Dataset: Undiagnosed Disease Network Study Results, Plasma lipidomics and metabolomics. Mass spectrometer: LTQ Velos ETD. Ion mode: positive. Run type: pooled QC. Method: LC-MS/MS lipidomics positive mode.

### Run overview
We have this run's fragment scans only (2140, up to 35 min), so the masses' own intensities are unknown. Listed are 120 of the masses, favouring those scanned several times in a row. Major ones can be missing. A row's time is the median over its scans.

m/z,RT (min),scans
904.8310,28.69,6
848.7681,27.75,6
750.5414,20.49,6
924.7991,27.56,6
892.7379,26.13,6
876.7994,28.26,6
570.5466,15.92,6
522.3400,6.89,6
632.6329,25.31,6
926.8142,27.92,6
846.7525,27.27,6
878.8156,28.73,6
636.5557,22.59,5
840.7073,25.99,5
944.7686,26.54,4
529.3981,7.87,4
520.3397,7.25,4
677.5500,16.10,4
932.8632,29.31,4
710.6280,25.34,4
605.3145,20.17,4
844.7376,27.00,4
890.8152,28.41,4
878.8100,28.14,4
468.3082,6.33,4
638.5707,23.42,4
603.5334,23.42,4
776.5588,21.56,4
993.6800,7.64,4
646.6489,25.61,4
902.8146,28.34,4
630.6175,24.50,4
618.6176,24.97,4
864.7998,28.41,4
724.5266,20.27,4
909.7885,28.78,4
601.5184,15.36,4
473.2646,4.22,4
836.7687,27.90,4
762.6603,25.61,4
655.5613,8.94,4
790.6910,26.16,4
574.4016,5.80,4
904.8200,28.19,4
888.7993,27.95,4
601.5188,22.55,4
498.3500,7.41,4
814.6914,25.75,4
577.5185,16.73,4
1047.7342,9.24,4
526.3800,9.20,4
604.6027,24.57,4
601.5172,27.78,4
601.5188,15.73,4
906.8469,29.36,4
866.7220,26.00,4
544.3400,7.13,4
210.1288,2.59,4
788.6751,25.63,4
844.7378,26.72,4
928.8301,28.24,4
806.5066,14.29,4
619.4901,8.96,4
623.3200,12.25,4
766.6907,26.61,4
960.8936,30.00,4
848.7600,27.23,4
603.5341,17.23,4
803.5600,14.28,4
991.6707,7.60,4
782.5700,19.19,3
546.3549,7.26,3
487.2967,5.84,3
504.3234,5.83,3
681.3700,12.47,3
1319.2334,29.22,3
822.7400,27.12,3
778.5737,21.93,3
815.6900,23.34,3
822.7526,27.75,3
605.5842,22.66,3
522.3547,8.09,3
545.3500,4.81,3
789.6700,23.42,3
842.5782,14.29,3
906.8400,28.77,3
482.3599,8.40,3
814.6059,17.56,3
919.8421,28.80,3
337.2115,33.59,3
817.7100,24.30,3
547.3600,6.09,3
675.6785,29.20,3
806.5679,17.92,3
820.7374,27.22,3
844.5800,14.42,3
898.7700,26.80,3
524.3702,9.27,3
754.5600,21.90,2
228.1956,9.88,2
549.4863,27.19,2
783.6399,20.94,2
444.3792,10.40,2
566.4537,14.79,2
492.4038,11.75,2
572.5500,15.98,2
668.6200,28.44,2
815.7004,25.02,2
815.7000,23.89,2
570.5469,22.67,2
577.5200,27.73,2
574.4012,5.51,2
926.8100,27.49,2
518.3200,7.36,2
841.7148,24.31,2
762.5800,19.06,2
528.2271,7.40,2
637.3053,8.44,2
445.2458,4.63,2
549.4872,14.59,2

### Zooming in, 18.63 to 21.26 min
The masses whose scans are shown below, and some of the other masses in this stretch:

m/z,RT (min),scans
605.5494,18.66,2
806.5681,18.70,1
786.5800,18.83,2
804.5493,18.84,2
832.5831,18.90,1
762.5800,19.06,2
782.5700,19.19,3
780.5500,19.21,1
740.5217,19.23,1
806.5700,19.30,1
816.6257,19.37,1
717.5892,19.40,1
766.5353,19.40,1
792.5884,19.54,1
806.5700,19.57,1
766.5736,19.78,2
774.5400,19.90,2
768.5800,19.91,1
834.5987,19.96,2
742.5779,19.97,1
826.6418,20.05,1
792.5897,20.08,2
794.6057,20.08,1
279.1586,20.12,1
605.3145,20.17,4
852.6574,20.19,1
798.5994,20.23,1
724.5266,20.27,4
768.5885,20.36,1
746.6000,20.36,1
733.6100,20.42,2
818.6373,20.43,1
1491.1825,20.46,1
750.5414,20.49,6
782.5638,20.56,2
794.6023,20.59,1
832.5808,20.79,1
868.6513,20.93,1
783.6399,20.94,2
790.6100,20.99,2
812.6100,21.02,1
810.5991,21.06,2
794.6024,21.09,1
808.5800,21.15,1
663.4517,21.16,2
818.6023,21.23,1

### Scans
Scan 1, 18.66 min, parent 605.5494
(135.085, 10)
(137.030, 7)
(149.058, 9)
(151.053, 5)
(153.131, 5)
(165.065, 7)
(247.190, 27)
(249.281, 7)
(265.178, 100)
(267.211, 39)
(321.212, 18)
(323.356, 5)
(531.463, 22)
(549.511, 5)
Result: Composition C39H73O4+; not identified further. This scan alone may not settle the call.

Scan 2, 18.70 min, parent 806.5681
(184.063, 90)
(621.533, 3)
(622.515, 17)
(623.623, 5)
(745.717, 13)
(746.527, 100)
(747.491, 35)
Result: Tentative composition C46H81NO8P+. This scan alone may not settle the call.

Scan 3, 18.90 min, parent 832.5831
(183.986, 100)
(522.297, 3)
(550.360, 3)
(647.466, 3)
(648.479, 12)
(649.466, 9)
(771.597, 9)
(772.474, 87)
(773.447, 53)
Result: Tentative composition C48H83NO8P+. This scan alone may not settle the call. Some main peaks are unassigned, so the spectrum may be mixed.

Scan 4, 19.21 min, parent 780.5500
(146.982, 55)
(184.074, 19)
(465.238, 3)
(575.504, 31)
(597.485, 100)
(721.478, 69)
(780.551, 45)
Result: Likely formula C42H80NO8P ([M+Na]+, ion C42H80NNaO8P+). Class: Glycerophospholipids.
Peak formulas, by exact mass:
  146.982: C2H5NaO4P+
  575.504: C37H67O4+
  721.478: C39H71NaO8P+ (C3H9N lost)
  780.551: C42H80NNaO8P+ (precursor)

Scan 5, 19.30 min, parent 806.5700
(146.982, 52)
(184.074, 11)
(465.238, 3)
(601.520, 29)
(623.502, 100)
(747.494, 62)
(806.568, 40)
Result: Probably PC 36:3, C44H82NO8P, as [M+Na]+.
Peak formulas, by exact mass:
  146.982: C2H5NaO4P+
  601.520: C39H69O4+
  747.494: C41H73NaO8P+ (C3H9N lost)
  806.568: C44H82NNaO8P+ (precursor)

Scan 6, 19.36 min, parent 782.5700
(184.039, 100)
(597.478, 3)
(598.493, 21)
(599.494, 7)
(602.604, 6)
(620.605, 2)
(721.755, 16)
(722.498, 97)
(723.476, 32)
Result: Tentative composition C44H81NO8P+. This scan alone may not settle the call.

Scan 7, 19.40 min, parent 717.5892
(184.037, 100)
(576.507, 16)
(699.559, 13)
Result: Likely formula C40H81N2O6P ([M+H]+, ion C40H82N2O6P+). This scan alone may not settle the call.
Peak formulas, by exact mass:
  184.037: C4H11NO5P+

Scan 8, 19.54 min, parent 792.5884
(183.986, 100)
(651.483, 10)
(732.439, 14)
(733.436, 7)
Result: Tentative composition C46H83NO7P+. This scan alone may not settle the call. Some main peaks are unassigned, so the spectrum may be mixed.

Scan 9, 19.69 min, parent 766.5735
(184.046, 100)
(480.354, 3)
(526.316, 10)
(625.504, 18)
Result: Tentative composition C44H81NO7P+.

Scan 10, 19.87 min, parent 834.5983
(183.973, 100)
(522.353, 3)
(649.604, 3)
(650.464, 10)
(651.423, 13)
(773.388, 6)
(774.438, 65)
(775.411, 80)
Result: Tentative composition C48H85NO8P+. This scan alone may not settle the call. Some main peaks are unassigned, so the spectrum may be mixed.

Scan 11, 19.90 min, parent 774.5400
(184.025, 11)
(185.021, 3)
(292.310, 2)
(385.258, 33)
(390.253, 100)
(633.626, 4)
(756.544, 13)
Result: Composition C45H77NO7P+; not identified further. Class: Glycerophospholipids. This scan alone may not settle the call.

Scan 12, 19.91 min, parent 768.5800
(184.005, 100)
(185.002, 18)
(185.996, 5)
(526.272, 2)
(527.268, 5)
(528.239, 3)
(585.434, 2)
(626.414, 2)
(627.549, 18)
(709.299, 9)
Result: Tentative composition C44H81NO7P+. The selected precursor is its M+2 isotope peak.

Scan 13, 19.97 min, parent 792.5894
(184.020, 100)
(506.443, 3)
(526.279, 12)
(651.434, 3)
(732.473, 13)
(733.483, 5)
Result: Tentative composition C46H83NO7P+. This scan alone may not settle the call. Some main peaks are unassigned, so the spectrum may be mixed.

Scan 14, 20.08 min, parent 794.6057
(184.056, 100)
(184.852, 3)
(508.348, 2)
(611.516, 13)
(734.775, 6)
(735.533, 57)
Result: Composition C46H85NO7P+; not identified further. This scan alone may not settle the call. Some main peaks are unassigned, so the spectrum may be mixed.

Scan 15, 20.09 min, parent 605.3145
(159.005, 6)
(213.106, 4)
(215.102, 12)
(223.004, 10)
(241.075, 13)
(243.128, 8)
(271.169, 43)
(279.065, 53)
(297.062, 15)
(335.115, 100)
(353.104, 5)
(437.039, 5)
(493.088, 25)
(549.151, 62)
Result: Composition C33H51O6P2+; not identified further. This scan alone may not settle the call.

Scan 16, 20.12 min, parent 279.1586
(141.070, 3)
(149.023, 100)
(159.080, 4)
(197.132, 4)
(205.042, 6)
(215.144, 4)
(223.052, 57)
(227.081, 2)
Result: Tentatively Dibutyl phthalate, CCCCOC(=O)c1ccccc1C(=O)OCCCC or a related isomer (C16H22O4, [M+H]+).
Peak formulas, by exact mass:
  149.023: C8H5O3+
  215.144: C15H19O+ (CH2O2 + H2O lost)

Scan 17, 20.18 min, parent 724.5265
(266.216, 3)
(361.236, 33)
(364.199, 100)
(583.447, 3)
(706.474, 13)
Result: Tentative composition C41H75NO7P+. This scan alone may not settle the call.

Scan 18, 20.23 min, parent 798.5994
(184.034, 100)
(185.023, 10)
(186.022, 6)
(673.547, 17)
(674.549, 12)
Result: Tentative composition C45H85NO8P+. This scan alone may not settle the call.

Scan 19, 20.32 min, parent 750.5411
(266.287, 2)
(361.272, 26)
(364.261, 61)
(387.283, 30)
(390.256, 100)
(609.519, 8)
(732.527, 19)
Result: Likely formula C43H76NO7P ([M+H]+, ion C43H77NO7P+).
Peak formulas, by exact mass:
  364.261: C18H39NO4P+

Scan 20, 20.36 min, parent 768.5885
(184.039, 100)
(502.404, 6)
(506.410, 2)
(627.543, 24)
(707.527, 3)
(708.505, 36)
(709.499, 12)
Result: Tentative composition C44H83NO7P+. This scan alone may not settle the call.
Peak formulas, by exact mass:
  184.039: C11H6NO2+
  502.404: C28H57NO4P+

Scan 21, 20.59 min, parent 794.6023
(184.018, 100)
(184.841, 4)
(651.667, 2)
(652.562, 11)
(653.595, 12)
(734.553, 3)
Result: Tentative composition C46H85NO7P+. This scan alone may not settle the call. Some main peaks are unassigned, so the spectrum may be mixed.

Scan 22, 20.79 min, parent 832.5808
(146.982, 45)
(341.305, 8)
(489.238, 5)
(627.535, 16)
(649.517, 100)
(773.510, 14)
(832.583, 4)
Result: A weak lead: PC 38:4, C46H84NO8P, [M+Na]+.
Peak formulas, by exact mass:
  146.982: C2H5NaO4P+
  341.305: C21H41O3+
  489.238: C25H39NaO6P+
  773.510: C43H75NaO8P+ (C3H9N lost)
  832.583: C46H84NNaO8P+ (precursor)

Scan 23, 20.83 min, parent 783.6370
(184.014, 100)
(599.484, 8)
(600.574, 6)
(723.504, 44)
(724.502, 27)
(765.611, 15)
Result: Probably SM 40:3;O2, C45H87N2O6P, as [M+H]+. This scan alone may not settle the call.

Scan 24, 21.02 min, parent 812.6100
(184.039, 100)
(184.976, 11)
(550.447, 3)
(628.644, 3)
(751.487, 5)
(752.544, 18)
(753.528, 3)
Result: Tentative composition C44H88NNaO8P+. This scan alone may not settle the call.
Peak formulas, by exact mass:
  184.039: C11H6NO2+

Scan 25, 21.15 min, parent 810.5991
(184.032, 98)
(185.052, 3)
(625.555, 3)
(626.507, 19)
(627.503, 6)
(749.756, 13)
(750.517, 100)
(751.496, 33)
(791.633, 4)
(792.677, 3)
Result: Probably PC 38:4, C46H84NO8P, as [M+H]+.
Peak formulas, by exact mass:
  626.507: C44H66O2+•
  750.517: C43H75O8P+•

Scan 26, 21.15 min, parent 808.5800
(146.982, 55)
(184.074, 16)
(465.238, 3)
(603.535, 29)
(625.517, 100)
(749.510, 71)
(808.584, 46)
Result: Tentative composition C44H84NNaO8P+.
Peak formulas, by exact mass:
  146.982: C2H5NaO4P+
  603.535: C39H71O4+
  749.510: C41H75NaO8P+ (C3H9N lost)
  808.584: C44H84NNaO8P+ (precursor)

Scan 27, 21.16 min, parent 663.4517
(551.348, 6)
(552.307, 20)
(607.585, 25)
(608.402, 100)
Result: Composition C42H64O4P+; not identified further. This scan alone may not settle the call.

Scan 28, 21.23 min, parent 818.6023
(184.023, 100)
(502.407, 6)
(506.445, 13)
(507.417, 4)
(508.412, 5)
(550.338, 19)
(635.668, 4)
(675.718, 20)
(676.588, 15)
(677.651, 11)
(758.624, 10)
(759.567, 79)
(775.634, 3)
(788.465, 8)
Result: Tentative composition C48H85NO7P+. This scan alone may not settle the call.

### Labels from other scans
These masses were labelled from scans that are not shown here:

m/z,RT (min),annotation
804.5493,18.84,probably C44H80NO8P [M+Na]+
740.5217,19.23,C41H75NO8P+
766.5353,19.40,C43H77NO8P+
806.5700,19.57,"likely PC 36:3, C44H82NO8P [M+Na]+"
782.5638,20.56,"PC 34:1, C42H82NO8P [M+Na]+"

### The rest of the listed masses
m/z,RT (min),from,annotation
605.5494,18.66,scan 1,probably C39H73O4+
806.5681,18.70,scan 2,tentatively C46H81NO8P+
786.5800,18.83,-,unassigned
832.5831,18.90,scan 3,tentatively C48H83NO8P+ (the spectrum may be mixed)
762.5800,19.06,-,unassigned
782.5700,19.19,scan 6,tentatively C44H81NO8P+
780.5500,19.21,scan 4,probably C42H80NO8P [M+Na]+
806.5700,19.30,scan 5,"likely PC 36:3, C44H82NO8P [M+Na]+"
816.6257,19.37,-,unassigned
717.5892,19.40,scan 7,probably C40H81N2O6P [M+H]+
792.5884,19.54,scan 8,tentatively C46H83NO7P+ (the spectrum may be mixed)
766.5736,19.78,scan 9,tentatively C44H81NO7P+
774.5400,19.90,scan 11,probably C45H77NO7P+
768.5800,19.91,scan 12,perhaps an isotope peak of C44H81NO7P+
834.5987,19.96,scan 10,tentatively C48H85NO8P+ (the spectrum may be mixed)
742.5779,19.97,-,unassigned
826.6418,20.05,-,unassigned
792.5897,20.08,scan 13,tentatively C46H83NO7P+ (the spectrum may be mixed)
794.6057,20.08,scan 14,probably C46H85NO7P+ (the spectrum may be mixed)
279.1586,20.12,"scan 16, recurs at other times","tentatively Dibutyl phthalate or an isomer, C16H22O4 [M+H]+, usually a lab contaminant (perhaps background, or a peak's tail)"
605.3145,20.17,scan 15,probably C33H51O6P2+
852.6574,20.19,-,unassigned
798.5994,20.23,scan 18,tentatively C45H85NO8P+
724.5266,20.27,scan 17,tentatively C41H75NO7P+
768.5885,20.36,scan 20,tentatively C44H83NO7P+
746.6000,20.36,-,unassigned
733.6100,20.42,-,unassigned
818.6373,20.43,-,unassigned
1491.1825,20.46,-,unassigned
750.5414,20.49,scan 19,probably C43H76NO7P [M+H]+
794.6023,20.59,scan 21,tentatively C46H85NO7P+ (the spectrum may be mixed)
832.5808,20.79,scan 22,"tentatively PC 38:4, C46H84NO8P [M+Na]+"
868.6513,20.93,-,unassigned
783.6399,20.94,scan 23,"likely SM 40:3;O2, C45H87N2O6P [M+H]+"
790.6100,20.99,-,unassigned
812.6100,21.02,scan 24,tentatively C44H88NNaO8P+
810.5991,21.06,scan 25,"likely PC 38:4, C46H84NO8P [M+H]+"
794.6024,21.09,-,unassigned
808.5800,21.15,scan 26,tentatively C44H84NNaO8P+
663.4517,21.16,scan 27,probably C42H64O4P+
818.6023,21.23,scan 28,tentatively C48H85NO7P+